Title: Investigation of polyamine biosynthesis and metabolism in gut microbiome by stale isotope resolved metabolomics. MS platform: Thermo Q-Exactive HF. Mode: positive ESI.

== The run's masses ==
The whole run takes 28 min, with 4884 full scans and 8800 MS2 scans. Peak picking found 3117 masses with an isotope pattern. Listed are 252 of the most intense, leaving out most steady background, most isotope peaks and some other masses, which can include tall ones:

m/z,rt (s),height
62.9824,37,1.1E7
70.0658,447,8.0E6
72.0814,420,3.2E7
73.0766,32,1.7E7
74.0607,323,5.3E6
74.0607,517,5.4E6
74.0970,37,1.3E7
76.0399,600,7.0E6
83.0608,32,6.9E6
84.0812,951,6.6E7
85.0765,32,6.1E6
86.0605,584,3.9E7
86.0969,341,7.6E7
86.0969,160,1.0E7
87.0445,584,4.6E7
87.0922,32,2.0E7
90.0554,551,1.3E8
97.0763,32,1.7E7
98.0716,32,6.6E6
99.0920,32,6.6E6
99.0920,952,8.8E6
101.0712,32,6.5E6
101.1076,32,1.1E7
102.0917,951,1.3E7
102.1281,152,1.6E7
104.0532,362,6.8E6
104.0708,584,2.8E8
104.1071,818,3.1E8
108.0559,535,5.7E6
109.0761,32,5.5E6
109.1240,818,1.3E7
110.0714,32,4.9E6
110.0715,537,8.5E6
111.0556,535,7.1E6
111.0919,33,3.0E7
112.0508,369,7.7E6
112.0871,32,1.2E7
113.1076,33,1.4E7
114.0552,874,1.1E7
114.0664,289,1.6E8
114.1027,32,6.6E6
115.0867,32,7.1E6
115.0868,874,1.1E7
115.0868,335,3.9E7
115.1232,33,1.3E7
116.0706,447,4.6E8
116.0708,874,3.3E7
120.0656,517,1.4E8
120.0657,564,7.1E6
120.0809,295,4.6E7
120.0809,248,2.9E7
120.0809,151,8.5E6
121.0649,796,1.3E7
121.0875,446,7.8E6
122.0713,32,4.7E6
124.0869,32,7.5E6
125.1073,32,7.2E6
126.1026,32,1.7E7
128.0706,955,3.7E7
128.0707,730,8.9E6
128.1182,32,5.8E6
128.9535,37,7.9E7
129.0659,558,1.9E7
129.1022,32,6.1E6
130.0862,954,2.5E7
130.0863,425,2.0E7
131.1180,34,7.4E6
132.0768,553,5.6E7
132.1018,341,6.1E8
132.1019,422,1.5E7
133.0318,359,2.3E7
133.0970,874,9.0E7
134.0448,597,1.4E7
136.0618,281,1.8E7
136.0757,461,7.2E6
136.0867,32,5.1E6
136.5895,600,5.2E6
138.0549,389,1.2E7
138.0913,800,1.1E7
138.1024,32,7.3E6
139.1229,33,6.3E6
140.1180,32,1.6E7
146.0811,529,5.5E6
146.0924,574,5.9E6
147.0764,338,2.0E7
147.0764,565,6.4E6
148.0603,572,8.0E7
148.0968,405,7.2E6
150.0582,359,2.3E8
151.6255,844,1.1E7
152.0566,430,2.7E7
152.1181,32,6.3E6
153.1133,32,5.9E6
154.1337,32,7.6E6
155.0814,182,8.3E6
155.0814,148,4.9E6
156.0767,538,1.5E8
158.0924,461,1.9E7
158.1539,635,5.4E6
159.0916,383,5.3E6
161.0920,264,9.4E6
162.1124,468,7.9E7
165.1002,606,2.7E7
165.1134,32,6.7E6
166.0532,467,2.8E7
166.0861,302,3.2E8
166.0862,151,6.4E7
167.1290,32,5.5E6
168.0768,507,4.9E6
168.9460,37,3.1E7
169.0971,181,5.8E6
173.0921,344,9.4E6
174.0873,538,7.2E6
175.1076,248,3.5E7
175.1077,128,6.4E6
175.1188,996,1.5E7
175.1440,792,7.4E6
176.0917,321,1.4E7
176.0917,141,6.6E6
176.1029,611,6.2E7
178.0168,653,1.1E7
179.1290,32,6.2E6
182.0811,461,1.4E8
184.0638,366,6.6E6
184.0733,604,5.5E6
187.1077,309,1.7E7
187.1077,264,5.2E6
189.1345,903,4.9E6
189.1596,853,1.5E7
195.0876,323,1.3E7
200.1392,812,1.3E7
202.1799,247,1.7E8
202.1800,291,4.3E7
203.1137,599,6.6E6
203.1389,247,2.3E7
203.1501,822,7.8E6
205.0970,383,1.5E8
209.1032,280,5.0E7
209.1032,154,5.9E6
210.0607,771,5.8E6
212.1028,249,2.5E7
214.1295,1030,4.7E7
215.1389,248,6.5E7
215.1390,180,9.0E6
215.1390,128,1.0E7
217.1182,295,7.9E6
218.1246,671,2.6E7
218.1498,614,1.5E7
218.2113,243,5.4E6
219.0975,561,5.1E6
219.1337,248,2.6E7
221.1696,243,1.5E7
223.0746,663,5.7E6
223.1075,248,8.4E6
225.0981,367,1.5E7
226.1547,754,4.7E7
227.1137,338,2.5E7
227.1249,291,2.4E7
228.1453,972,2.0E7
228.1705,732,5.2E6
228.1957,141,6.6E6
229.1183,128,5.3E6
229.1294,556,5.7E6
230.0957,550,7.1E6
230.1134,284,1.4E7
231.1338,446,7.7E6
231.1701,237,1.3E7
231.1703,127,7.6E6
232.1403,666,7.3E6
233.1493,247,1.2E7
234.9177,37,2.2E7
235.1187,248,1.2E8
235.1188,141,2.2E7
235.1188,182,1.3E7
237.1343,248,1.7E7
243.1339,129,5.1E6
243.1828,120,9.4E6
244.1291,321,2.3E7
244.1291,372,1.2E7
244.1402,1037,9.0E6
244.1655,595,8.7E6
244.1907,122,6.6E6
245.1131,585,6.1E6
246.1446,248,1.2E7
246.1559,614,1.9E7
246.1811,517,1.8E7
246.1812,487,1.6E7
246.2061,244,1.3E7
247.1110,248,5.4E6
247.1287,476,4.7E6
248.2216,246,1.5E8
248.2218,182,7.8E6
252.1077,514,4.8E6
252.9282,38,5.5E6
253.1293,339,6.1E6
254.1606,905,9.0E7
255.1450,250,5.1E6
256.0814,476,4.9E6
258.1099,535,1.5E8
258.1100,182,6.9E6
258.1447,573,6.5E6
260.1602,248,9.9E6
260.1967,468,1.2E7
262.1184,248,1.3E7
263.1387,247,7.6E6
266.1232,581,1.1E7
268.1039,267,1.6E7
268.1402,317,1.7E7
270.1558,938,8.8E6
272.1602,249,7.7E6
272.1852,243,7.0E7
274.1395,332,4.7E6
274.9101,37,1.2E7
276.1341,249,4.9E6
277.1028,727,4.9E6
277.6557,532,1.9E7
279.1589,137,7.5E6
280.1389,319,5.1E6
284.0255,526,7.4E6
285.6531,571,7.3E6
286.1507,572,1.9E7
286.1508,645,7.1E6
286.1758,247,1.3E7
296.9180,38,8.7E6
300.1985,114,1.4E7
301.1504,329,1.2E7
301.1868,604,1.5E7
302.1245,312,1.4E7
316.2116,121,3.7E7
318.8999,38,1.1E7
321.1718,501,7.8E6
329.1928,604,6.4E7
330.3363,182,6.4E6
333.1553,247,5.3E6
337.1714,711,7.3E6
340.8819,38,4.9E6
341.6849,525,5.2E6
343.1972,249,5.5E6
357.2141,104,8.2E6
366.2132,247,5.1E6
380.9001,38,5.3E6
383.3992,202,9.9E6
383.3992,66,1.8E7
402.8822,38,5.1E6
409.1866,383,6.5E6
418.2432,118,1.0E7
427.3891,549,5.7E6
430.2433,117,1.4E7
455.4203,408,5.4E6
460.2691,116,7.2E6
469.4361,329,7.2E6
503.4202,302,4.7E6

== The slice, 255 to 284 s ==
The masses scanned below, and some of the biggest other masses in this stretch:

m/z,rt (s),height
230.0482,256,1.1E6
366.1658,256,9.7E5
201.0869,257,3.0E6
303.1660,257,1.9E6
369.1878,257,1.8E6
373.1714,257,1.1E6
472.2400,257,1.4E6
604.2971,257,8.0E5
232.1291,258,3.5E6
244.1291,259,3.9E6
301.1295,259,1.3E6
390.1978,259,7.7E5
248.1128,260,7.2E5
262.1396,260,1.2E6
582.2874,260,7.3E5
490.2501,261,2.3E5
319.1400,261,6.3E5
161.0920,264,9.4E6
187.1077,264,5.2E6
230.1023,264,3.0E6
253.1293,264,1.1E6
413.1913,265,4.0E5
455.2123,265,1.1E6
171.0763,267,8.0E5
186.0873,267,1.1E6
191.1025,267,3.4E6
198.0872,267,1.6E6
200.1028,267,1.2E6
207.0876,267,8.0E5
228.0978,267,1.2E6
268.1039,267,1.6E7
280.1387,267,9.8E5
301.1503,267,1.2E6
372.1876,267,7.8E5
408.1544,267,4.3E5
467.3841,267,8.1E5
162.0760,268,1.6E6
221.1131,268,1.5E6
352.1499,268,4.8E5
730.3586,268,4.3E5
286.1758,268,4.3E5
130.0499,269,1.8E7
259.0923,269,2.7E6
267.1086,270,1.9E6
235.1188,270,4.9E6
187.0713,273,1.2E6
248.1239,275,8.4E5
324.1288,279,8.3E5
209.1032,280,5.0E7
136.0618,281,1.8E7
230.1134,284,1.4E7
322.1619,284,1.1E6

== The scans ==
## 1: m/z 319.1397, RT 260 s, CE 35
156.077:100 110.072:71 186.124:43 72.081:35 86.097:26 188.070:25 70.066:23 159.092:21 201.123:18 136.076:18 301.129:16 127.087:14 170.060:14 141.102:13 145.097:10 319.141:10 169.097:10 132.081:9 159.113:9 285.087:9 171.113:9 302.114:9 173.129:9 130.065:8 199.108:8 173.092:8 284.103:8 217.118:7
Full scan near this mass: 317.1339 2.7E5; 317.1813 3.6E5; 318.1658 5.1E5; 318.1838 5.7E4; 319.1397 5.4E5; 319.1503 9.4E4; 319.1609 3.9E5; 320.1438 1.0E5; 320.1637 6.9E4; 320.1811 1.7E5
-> [M+H]+ of C15H18N4O4; a weak lead is YH dipeptide, NC(Cc1ccc(O)cc1)C(=O)NC(Cc1cnc[nH]1)C(=O)O or something close to it. Confidence 0.50. Likely class: Carboxylic acids and derivatives.
Peak formulas, by exact mass: m/z 70.066 C4H8N+; m/z 72.081 C4H10N+; m/z 86.097 C5H12N+; m/z 110.072 C5H8N3+; m/z 127.087 C6H11N2O+; m/z 130.065 C9H8N+; m/z 132.081 C9H10N+; m/z 136.076 C8H10NO+; m/z 141.102 C7H13N2O+; m/z 145.097 C6H13N2O2+; m/z 156.077 C6H10N3O2+; m/z 159.092 C10H11N2+; m/z 159.113 C7H15N2O2+; m/z 169.097 C8H13N2O2+; m/z 170.060 C11H8NO+; m/z 171.113 C8H15N2O2+; m/z 173.092 C7H13N2O3+; m/z 188.070 C11H10NO2+; m/z 199.108 C9H15N2O3+; m/z 284.103 C15H14N3O3+ loss of H2O + NH3; m/z 302.114 C15H16N3O4+ loss of NH3; m/z 319.141 C15H19N4O4+ (precursor)
Ranked candidates for C15H18N4O4 [M+H]+: 0.26 YH dipeptide, NC(Cc1ccc(O)cc1)C(=O)NC(Cc1cnc[nH]1)C(=O)O; 0.74 something else

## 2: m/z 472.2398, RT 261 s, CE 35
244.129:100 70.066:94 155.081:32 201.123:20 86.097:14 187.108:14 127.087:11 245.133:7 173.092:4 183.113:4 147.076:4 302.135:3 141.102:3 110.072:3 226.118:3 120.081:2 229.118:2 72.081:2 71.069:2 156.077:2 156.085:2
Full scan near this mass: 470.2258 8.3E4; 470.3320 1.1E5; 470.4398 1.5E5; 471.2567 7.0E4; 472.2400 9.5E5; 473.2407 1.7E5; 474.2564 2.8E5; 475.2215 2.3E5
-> C20H34N5O8+; most likely C20H33N5O8 as [M+H]+. No structure assigned. Confidence 0.93.
Peak formulas, by exact mass: m/z 70.066 C4H8N+; m/z 86.097 C5H12N+; m/z 127.087 C6H11N2O+; m/z 155.081 C7H11N2O2+; m/z 173.092 C7H13N2O3+; m/z 187.108 C8H15N2O3+; m/z 201.123 C9H17N2O3+; m/z 244.129 C10H18N3O4+

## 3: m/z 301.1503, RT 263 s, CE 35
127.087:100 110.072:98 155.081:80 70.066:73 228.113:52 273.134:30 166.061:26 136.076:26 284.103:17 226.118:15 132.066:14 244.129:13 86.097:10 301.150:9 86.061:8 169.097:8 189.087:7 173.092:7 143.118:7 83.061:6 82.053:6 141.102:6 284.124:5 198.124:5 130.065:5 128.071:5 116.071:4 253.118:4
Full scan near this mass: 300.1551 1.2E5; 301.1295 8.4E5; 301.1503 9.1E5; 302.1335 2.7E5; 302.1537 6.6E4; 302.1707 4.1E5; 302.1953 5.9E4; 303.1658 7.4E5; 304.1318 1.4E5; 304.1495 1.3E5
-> C12H21N4O5+; most likely C12H20N4O5 as [M+H]+. No structure assigned. Confidence 0.99.
Peak formulas, by exact mass: m/z 70.066 C4H8N+; m/z 83.061 C4H7N2+; m/z 86.061 C4H8NO+; m/z 86.097 C5H12N+; m/z 110.072 C5H8N3+; m/z 116.071 C5H10NO2+; m/z 127.087 C6H11N2O+; m/z 128.071 C6H10NO2+; m/z 130.065 C9H8N+; m/z 132.066 C5H10NO3+; m/z 136.076 C8H10NO+; m/z 141.102 C7H13N2O+; m/z 143.118 C7H15N2O+; m/z 155.081 C7H11N2O2+; m/z 166.061 C7H8N3O2+; m/z 169.097 C8H13N2O2+; m/z 173.092 C7H13N2O3+; m/z 189.087 C7H13N2O4+; m/z 198.124 C9H16N3O2+; m/z 226.118 C10H16N3O3+ loss of C2H5NO2; m/z 244.129 C10H18N3O4+ loss of C2H3NO; m/z 301.150 C12H21N4O5+ (precursor)
Ranked candidates for C12H20N4O5 [M+H]+: 0.11 CC(NC(=O)C1CCCN1C(=O)CN)C(=O)NCC(=O)O (in silico); 0.89 something else

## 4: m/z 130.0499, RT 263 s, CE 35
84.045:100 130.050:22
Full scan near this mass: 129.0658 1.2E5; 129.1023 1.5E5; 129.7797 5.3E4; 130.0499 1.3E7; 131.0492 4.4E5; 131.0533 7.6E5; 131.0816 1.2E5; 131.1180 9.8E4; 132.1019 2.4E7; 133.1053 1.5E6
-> C5H8NO3+; most likely C5H7NO3 as [M+H]+. No structure assigned. Confidence 0.76.
Peak formulas, by exact mass: m/z 84.045 C4H6NO+ loss of CH2O2; m/z 130.050 C5H8NO3+ (precursor)
Ranked candidates for C5H7NO3 [M+H]+: 0.17 Pyroglutamic acid, O=C1CCC(C(=O)O)N1; 0.83 something else

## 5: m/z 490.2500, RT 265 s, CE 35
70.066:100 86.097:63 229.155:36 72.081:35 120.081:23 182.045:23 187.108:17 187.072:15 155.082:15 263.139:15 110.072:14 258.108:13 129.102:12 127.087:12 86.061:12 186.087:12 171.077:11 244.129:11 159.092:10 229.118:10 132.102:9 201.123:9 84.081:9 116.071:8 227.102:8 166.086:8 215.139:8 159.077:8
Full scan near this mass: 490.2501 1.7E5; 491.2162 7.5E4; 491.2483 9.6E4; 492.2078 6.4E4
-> Ion formula probably C20H36N5O9+. Another ion of the same compound would help confirm this. Confidence 0.78.
Peak formulas, by exact mass: m/z 70.066 C4H8N+; m/z 72.081 C4H10N+; m/z 84.081 C5H10N+; m/z 86.061 C4H8NO+; m/z 86.097 C5H12N+; m/z 110.072 C5H8N3+; m/z 116.071 C5H10NO2+; m/z 120.081 C8H10N+; m/z 127.087 C6H11N2O+; m/z 129.102 C6H13N2O+; m/z 132.102 C6H14NO2+; m/z 155.082 C7H11N2O2+; m/z 159.077 C6H11N2O3+; m/z 159.092 C10H11N2+; m/z 166.086 C9H12NO2+; m/z 171.077 C7H11N2O3+; m/z 182.045 C8H8NO4+; m/z 186.087 C7H12N3O3+; m/z 187.072 C7H11N2O4+; m/z 187.108 C8H15N2O3+; m/z 201.123 C9H17N2O3+; m/z 215.139 C10H19N2O3+; m/z 227.102 C10H15N2O4+; m/z 229.155 C11H21N2O3+; m/z 244.129 C10H18N3O4+; m/z 258.108 C10H16N3O5+; m/z 263.139 C14H19N2O3+

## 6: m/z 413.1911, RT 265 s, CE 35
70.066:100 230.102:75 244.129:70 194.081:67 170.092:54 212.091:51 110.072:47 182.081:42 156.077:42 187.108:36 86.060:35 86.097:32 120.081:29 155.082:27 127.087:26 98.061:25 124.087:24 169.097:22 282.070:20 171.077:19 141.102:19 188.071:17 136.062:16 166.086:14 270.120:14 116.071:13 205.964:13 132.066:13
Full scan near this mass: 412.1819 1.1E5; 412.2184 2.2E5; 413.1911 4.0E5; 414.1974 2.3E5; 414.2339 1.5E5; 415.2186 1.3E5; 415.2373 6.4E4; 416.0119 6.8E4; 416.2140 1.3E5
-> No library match. No confident formula. By mass alone: 171.077 C7H11N2O3+, 170.092 C7H12N3O2+, 169.097 C8H13N2O2+, 156.077 C6H10N3O2+, 155.082 C7H11N2O2+, 141.102 C7H13N2O+, 136.062 C5H6N5+, 132.066 C5H10NO3+, 127.087 C6H11N2O+, 124.087 C6H10N3+, 120.081 C8H10N+, 116.071 C5H10NO2+, 110.072 C5H8N3+, 98.061 C5H8NO+, 86.097 C5H12N+, 86.060 C4H8NO+, 70.066 C4H8N+. Commonly read as 136.062 (protonated adenine), 120.081 (phenylalanine immonium), 110.072 (histidine immonium), though other structures fit.

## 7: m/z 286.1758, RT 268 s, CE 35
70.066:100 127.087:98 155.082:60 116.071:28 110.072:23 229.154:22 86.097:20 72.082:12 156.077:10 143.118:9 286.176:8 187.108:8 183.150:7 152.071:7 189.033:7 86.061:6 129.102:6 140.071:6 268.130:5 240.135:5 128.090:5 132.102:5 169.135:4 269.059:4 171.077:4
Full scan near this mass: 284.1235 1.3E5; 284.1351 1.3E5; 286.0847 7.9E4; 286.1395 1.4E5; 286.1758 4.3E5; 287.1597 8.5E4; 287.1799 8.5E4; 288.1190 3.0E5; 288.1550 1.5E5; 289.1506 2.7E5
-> C13H24N3O4+; most likely C13H23N3O4 as [M+H]+. No structure assigned. Confidence 0.97.
Peak formulas, by exact mass: m/z 70.066 C4H8N+; m/z 72.082 C4H10N+; m/z 86.061 C4H8NO+; m/z 86.097 C5H12N+; m/z 110.072 C5H8N3+; m/z 116.071 C5H10NO2+; m/z 127.087 C6H11N2O+; m/z 129.102 C6H13N2O+; m/z 132.102 C6H14NO2+; m/z 140.071 C7H10NO2+; m/z 143.118 C7H15N2O+; m/z 152.071 C8H10NO2+; m/z 155.082 C7H11N2O2+; m/z 156.077 C6H10N3O2+; m/z 169.135 C9H17N2O+; m/z 183.150 C10H19N2O+; m/z 187.108 C8H15N2O3+ loss of C5H9NO; m/z 229.154 C11H21N2O3+ loss of C2H3NO; m/z 240.135 C11H18N3O3+ loss of C2H6O; m/z 286.176 C13H24N3O4+ (precursor)
Ranked candidates for C13H23N3O4 [M+H]+: 0.15 Gly-Pro-Ile, CCC(C)C(NC(=O)C1CCCN1C(=O)CN)C(=O)O; 0.10 Gly-Pro-Leu, CC(C)CC(NC(=O)C1CCCN1C(=O)CN)C(=O)O; 0.75 something else

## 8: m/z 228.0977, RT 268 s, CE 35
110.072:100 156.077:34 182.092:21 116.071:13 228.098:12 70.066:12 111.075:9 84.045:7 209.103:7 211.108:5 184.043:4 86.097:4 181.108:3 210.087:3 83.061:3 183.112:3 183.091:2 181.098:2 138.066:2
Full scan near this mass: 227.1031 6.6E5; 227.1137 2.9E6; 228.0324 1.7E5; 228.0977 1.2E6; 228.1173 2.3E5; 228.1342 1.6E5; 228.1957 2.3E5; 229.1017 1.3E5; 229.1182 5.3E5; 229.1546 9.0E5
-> Level 3: related to the [M+H]+ ion of C4:0 N-Acyl Histidine, CCCC(=O)NC(Cc1c[nH]cn1)C(=O)O, with +O -CH2 (+1.9793 Da). Formula C9H13N3O4, [M+H]+. The link is tentative.
Peak formulas, by exact mass: m/z 70.066 C4H8N+; m/z 83.061 C4H7N2+; m/z 84.045 C4H6NO+; m/z 86.097 C5H12N+; m/z 110.072 C5H8N3+; m/z 116.071 C5H10NO2+; m/z 156.077 C6H10N3O2+ loss of C3H4O2; m/z 182.092 C8H12N3O2+ loss of CH2O2; m/z 210.087 C9H12N3O3+ loss of H2O; m/z 228.098 C9H14N3O4+ (precursor)

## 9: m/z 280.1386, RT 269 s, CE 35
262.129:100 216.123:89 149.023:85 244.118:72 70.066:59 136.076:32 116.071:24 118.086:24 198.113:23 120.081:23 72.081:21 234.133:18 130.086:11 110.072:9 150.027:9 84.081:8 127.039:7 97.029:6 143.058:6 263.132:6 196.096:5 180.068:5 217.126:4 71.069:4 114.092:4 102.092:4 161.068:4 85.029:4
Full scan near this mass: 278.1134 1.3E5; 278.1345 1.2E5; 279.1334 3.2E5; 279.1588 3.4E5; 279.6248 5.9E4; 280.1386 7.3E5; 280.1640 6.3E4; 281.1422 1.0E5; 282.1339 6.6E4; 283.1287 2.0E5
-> C11H22NO7+; most likely C11H21NO7 as [M+H]+. No structure assigned. Confidence 0.98. Likely class: Carboxylic acids and derivatives.
Peak formulas, by exact mass: m/z 70.066 C4H8N+; m/z 72.081 C4H10N+; m/z 84.081 C5H10N+; m/z 97.029 C5H5O2+; m/z 102.092 C5H12NO+; m/z 114.092 C6H12NO+; m/z 116.071 C5H10NO2+; m/z 118.086 C5H12NO2+; m/z 120.081 C8H10N+; m/z 127.039 C6H7O3+; m/z 130.086 C6H12NO2+; m/z 136.076 C8H10NO+; m/z 149.023 C8H5O3+; m/z 196.096 C10H14NO3+; m/z 198.113 C10H16NO3+; m/z 216.123 C10H18NO4+ loss of CH2O2 + H2O; m/z 234.133 C10H20NO5+ loss of CH2O2; m/z 244.118 C11H18NO5+ loss of 2 H2O; m/z 262.129 C11H20NO6+ loss of H2O

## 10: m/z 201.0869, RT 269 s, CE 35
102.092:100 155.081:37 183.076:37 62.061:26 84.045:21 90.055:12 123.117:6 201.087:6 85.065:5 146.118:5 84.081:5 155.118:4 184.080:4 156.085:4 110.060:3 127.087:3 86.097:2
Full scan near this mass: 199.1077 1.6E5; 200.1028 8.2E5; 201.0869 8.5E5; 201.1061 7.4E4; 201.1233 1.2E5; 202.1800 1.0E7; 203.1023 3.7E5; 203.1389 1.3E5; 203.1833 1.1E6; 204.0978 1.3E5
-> The ion is C8H13N2O4+. Confidence 0.95. Likely class: Carboxylic acids and derivatives.
Peak formulas, by exact mass: m/z 62.061 C2H8NO+; m/z 84.045 C4H6NO+; m/z 84.081 C5H10N+; m/z 85.065 C5H9O+; m/z 90.055 C3H8NO2+; m/z 102.092 C5H12NO+ loss of C3HNO3; m/z 155.081 C7H11N2O2+ loss of CH2O2; m/z 183.076 C8H11N2O3+ loss of H2O; m/z 201.087 C8H13N2O4+ (precursor)

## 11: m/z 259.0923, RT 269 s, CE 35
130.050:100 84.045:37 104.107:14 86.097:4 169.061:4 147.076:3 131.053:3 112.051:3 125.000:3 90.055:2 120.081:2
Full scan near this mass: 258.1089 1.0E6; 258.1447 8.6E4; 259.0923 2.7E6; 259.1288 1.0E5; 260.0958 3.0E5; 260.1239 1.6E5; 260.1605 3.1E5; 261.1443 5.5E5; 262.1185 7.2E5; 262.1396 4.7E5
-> Elutes with scan 4, and together they fit one molecule, C5H7NO3, as [M+H]+ there and [2M+H]+ here. So this ion is probably C10H15N2O6+.
Peak formulas, by exact mass: m/z 84.045 C4H6NO+; m/z 86.097 C5H12N+; m/z 130.050 C5H8NO3+

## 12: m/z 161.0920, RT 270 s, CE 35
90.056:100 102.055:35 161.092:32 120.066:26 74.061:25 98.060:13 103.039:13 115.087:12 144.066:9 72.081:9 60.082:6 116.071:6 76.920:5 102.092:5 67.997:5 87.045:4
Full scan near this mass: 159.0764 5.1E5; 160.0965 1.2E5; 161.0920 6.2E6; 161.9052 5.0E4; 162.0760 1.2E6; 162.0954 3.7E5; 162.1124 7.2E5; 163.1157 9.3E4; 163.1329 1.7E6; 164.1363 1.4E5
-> The ion is C6H13N2O3+. Confidence 1.00. Likely class: Carboxylic acids and derivatives.
Peak formulas, by exact mass: m/z 60.082 C3H10N+; m/z 72.081 C4H10N+ loss of C2H3NO3; m/z 74.061 C3H8NO+ loss of C3H5NO2; m/z 87.045 C4H7O2+ loss of C2H6N2O; m/z 90.056 C3H8NO2+ loss of C3H5NO; m/z 98.060 C5H8NO+ loss of CH5NO2; m/z 102.055 C4H8NO2+ loss of C2H5NO; m/z 102.092 C5H12NO+ loss of CHNO2; m/z 103.039 C4H7O3+ loss of C2H6N2; m/z 115.087 C5H11N2O+ loss of CH2O2; m/z 116.071 C5H10NO2+ loss of CH3NO; m/z 120.066 C4H10NO3+ loss of C2H3N; m/z 144.066 C6H10NO3+ loss of NH3; m/z 161.092 C6H13N2O3+ (precursor)

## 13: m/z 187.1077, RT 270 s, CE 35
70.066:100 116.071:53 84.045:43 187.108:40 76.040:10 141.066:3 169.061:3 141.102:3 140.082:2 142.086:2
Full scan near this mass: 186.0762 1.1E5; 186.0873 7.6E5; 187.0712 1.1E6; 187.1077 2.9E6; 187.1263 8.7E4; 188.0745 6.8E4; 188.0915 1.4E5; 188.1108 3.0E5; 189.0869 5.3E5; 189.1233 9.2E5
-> The ion is C8H15N2O3+. Confidence 1.00. Likely class: Carboxylic acids and derivatives. Possibly formed in the source.
Peak formulas, by exact mass: m/z 70.066 C4H8N+; m/z 76.040 C2H6NO2+; m/z 84.045 C4H6NO+; m/z 116.071 C5H10NO2+ loss of C3H5NO; m/z 187.108 C8H15N2O3+ (precursor)

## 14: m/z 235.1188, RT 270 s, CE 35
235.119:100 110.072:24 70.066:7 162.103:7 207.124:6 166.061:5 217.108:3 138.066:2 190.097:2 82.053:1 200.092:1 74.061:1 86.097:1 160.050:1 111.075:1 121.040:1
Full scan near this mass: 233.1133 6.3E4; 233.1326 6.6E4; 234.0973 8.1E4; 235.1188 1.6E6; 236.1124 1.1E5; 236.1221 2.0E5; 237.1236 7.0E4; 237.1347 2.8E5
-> C11H14N4O2, seen as [M+H]+. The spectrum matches Cyclo(his-pro), C1(Cc2cnc[nH]2)NC(=O)C2CCCN2C1=O (MSI level 2). Compound class: Carboxylic acids and derivatives.
Peak formulas, by exact mass: m/z 70.066 C4H8N+; m/z 110.072 C5H8N3+; m/z 138.066 C6H8N3O+ loss of C5H7NO; m/z 162.103 C9H12N3+ loss of C2H3NO2; m/z 166.061 C7H8N3O2+ loss of C4H7N; m/z 190.097 C10H12N3O+ loss of CH3NO; m/z 207.124 C10H15N4O+ loss of CO; m/z 217.108 C11H13N4O+ loss of H2O; m/z 235.119 C11H15N4O2+ (precursor)

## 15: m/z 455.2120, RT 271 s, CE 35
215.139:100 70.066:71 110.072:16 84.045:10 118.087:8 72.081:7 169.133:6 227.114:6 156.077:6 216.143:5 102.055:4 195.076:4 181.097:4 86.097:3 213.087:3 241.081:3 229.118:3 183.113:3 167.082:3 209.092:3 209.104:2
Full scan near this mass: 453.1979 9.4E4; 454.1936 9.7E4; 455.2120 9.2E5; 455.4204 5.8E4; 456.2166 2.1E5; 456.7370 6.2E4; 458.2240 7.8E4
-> C20H31N4O8+; most likely C20H30N4O8 as [M+H]+. No structure assigned. Confidence 0.93.
Peak formulas, by exact mass: m/z 70.066 C4H8N+; m/z 72.081 C4H10N+; m/z 84.045 C4H6NO+; m/z 102.055 C4H8NO2+; m/z 110.072 C5H8N3+; m/z 118.087 C5H12NO2+; m/z 156.077 C6H10N3O2+; m/z 169.133 C9H17N2O+; m/z 215.139 C10H19N2O3+
Ranked candidates for C20H30N4O8 [M+H]+: 0.20 CC(C)C(NC(=O)C1CCCN1C(=O)C(CCC(=O)O)NC(=O)C1CCC(=O)N1)C(=O)O (in silico); 0.80 something else

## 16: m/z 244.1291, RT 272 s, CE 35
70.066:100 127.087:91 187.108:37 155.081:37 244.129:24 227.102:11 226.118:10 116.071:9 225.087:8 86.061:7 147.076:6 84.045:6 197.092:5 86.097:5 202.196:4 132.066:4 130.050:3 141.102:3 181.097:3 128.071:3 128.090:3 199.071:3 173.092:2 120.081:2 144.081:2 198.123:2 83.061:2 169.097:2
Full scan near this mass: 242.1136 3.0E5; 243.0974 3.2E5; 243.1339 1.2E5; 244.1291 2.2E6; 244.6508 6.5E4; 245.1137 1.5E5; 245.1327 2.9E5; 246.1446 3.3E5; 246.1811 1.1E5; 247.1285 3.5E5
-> The ion is C10H18N3O4+. Confidence 1.00.
Peak formulas, by exact mass: m/z 70.066 C4H8N+; m/z 84.045 C4H6NO+; m/z 86.061 C4H8NO+; m/z 86.097 C5H12N+; m/z 116.071 C5H10NO2+; m/z 127.087 C6H11N2O+; m/z 147.076 C5H11N2O3+ loss of C5H7NO; m/z 155.081 C7H11N2O2+ loss of C3H7NO2; m/z 187.108 C8H15N2O3+ loss of C2H3NO; m/z 197.092 C9H13N2O3+ loss of CH5NO; m/z 227.102 C10H15N2O4+ loss of NH3; m/z 244.129 C10H18N3O4+ (precursor)

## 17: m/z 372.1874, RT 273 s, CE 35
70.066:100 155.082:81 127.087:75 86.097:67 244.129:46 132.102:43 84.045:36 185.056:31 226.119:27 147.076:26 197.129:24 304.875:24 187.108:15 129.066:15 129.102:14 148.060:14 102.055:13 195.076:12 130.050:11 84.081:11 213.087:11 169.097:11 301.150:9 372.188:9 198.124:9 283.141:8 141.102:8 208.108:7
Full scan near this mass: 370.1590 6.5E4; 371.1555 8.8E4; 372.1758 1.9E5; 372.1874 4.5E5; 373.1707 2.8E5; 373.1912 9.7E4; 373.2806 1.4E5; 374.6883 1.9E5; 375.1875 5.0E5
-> C15H26N5O6+; most likely C15H25N5O6 as [M+H]+. No structure assigned. Confidence 0.94. Likely class: Polypeptides.
Peak formulas, by exact mass: m/z 70.066 C4H8N+; m/z 84.045 C4H6NO+; m/z 84.081 C5H10N+; m/z 86.097 C5H12N+; m/z 102.055 C4H8NO2+; m/z 127.087 C6H11N2O+; m/z 129.066 C5H9N2O2+; m/z 129.102 C6H13N2O+; m/z 130.050 C5H8NO3+; m/z 132.102 C6H14NO2+; m/z 141.102 C7H13N2O+; m/z 147.076 C5H11N2O3+; m/z 148.060 C5H10NO4+; m/z 155.082 C7H11N2O2+; m/z 169.097 C8H13N2O2+; m/z 185.056 C7H9N2O4+; m/z 187.108 C8H15N2O3+; m/z 195.076 C9H11N2O3+; m/z 197.129 C10H17N2O2+; m/z 198.124 C9H16N3O2+; m/z 208.108 C10H14N3O2+; m/z 226.119 C10H16N3O3+; m/z 244.129 C10H18N3O4+; m/z 283.141 C12H19N4O4+ loss of C3H7NO2; m/z 372.188 C15H26N5O6+ (precursor)

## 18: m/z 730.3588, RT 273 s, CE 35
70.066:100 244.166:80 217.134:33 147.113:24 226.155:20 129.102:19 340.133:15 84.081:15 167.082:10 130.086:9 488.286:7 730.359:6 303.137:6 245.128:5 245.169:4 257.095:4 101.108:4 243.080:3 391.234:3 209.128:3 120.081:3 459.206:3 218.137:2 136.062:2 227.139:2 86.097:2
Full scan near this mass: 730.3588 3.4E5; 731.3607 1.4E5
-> C35H52N7O8S+; most likely C35H51N7O8S as [M+H]+. No structure assigned. Confidence 0.99. Likely class: Carboxylic acids and derivatives.
Peak formulas, by exact mass: m/z 70.066 C4H8N+; m/z 84.081 C5H10N+; m/z 129.102 C6H13N2O+; m/z 130.086 C6H12NO2+; m/z 147.113 C6H15N2O2+; m/z 167.082 C8H11N2O2+; m/z 217.134 C13H17N2O+; m/z 226.155 C11H20N3O2+; m/z 244.166 C11H22N3O3+; m/z 245.128 C14H17N2O2+; m/z 730.359 C35H52N7O8S+ (precursor)

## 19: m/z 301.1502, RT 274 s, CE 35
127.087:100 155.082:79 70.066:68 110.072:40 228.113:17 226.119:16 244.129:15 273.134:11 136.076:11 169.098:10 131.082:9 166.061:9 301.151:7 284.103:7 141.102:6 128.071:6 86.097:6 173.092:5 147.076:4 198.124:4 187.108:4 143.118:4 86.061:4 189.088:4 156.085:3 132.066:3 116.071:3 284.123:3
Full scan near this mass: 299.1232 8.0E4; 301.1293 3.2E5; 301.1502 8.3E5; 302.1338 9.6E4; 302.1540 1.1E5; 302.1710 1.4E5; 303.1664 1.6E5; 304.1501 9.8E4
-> C12H21N4O5+; most likely C12H20N4O5 as [M+H]+. No structure assigned. Confidence 0.99. Likely class: Polypeptides.
Peak formulas, by exact mass: m/z 70.066 C4H8N+; m/z 86.097 C5H12N+; m/z 110.072 C5H8N3+; m/z 127.087 C6H11N2O+; m/z 128.071 C6H10NO2+; m/z 131.082 C5H11N2O2+; m/z 136.076 C8H10NO+; m/z 141.102 C7H13N2O+; m/z 147.076 C5H11N2O3+; m/z 155.082 C7H11N2O2+; m/z 166.061 C7H8N3O2+; m/z 169.098 C8H13N2O2+; m/z 173.092 C7H13N2O3+; m/z 187.108 C8H15N2O3+; m/z 198.124 C9H16N3O2+; m/z 226.119 C10H16N3O3+ loss of C2H5NO2; m/z 244.129 C10H18N3O4+ loss of C2H3NO; m/z 301.151 C12H21N4O5+ (precursor)
Ranked candidates for C12H20N4O5 [M+H]+: 0.11 CC(NC(=O)C1CCCN1C(=O)CN)C(=O)NCC(=O)O (in silico); 0.89 something else

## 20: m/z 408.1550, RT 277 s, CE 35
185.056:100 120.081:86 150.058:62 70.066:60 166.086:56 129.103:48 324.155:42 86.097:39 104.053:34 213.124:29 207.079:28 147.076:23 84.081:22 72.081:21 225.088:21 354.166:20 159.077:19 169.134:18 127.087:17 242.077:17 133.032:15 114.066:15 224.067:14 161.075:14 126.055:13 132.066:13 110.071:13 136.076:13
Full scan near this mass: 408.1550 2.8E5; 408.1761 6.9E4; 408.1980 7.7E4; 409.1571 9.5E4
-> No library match. No confident formula. By mass alone: 169.134 C9H17N2O+, 159.077 C6H11N2O3+, 147.076 C5H11N2O3+, 136.076 C8H10NO+, 132.066 C5H10NO3+, 129.103 C6H13N2O+, 127.087 C6H11N2O+, 126.055 C6H8NO2+, 120.081 C8H10N+, 114.066 C4H8N3O+, 110.071 C5H8N3+, 86.097 C5H12N+, 84.081 C5H10N+, 72.081 C4H10N+, 70.066 C4H8N+. Commonly read as 120.081 (phenylalanine immonium), 86.097 (leucine or isoleucine immonium), 84.081 (lysine or pipecolate immonium), though other structures fit.

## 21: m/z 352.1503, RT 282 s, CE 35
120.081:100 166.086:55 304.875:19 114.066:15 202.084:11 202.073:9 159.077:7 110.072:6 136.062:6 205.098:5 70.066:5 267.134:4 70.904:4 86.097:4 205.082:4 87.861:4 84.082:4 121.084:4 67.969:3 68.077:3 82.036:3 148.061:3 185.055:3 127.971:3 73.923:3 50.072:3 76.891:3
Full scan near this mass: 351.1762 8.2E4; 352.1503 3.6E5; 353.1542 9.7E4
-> Ion formula probably C16H22N3O6+. This scan alone may not settle the call. Confidence 0.78.
Peak formulas, by exact mass: m/z 70.066 C4H8N+; m/z 86.097 C5H12N+; m/z 110.072 C5H8N3+; m/z 114.066 C4H8N3O+; m/z 120.081 C8H10N+; m/z 159.077 C6H11N2O3+; m/z 166.086 C9H12NO2+; m/z 205.098 C11H13N2O2+; m/z 267.134 C13H19N2O4+ loss of C3H3NO2
Ranked candidates for C16H21N3O6 [M+H]+: 0.12 Glu-Gly-Phe, NC(CCC(=O)O)C(=O)NCC(=O)NC(Cc1ccccc1)C(=O)O; 0.06 Ala-Asp-Phe, CC(N)C(=O)NC(CC(=O)O)C(=O)NC(Cc1ccccc1)C(=O)O; 0.04 Asp-Ala-Phe, CC(NC(=O)C(N)CC(=O)O)C(=O)NC(Cc1ccccc1)C(=O)O; 0.03 Gly-Glu-Phe, NCC(=O)NC(CCC(=O)O)C(=O)NC(Cc1ccccc1)C(=O)O; 0.75 something else

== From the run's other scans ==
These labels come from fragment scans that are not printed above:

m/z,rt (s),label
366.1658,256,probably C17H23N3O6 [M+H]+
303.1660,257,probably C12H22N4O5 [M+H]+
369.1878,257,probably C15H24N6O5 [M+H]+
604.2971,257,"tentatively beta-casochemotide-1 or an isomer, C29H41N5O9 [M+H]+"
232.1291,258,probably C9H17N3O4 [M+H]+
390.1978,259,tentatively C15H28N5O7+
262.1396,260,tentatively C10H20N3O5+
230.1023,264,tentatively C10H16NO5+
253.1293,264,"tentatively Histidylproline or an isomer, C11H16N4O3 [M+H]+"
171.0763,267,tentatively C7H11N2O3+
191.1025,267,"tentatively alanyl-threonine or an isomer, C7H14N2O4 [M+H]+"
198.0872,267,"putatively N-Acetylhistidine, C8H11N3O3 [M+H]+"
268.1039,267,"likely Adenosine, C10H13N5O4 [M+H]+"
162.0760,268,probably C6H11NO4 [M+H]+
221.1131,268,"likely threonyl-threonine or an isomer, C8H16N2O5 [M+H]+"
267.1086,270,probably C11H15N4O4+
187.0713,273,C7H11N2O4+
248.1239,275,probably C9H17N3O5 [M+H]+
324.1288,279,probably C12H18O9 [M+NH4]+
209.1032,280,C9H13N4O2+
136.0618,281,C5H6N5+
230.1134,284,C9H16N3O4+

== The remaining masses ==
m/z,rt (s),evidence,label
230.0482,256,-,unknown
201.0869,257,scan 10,C8H13N2O4+
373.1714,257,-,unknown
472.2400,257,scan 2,probably C20H33N5O8 [M+H]+
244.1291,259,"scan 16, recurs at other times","C10H18N3O4+ (perhaps background, or a peak's tail)"
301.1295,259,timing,probably [M+H-H2O]+ of the molecule that gives 319.1400 (tentatively YH dipeptide or an isomer)
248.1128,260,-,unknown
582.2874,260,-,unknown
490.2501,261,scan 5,tentatively C20H36N5O9+
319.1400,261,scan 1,"tentatively YH dipeptide or an isomer, C15H18N4O4 [M+H]+"
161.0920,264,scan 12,C6H13N2O3+
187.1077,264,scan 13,C8H15N2O3+
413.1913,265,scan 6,unknown
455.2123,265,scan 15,probably C20H30N4O8 [M+H]+
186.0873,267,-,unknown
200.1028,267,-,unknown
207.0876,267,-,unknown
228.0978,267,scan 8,probably C9H13N3O4 [M+H]+
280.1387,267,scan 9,probably C11H21NO7 [M+H]+
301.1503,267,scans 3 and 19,probably C12H20N4O5 [M+H]+
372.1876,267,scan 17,probably C15H25N5O6 [M+H]+
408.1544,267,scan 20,unknown
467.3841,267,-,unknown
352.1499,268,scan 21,tentatively C16H22N3O6+
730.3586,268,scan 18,probably C35H51N7O8S [M+H]+
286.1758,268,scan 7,probably C13H23N3O4 [M+H]+
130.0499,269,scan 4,probably C5H7NO3 [M+H]+
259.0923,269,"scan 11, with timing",probably [2M+H]+ of the molecule that gives 130.0499 (C5H7NO3)
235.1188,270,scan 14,"putatively Cyclo(his-pro), C11H14N4O2 [M+H]+"
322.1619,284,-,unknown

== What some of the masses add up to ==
- At 261 s, 2 masses probably come from one molecule, tentatively YH dipeptide or an isomer (C15H18N4O4): 319.1400 [M+H]+ and 301.1295 [M+H-H2O]+.
- At 269 s, 2 masses probably come from one molecule, C5H7NO3: 130.0499 [M+H]+ and 259.0923 [2M+H]+.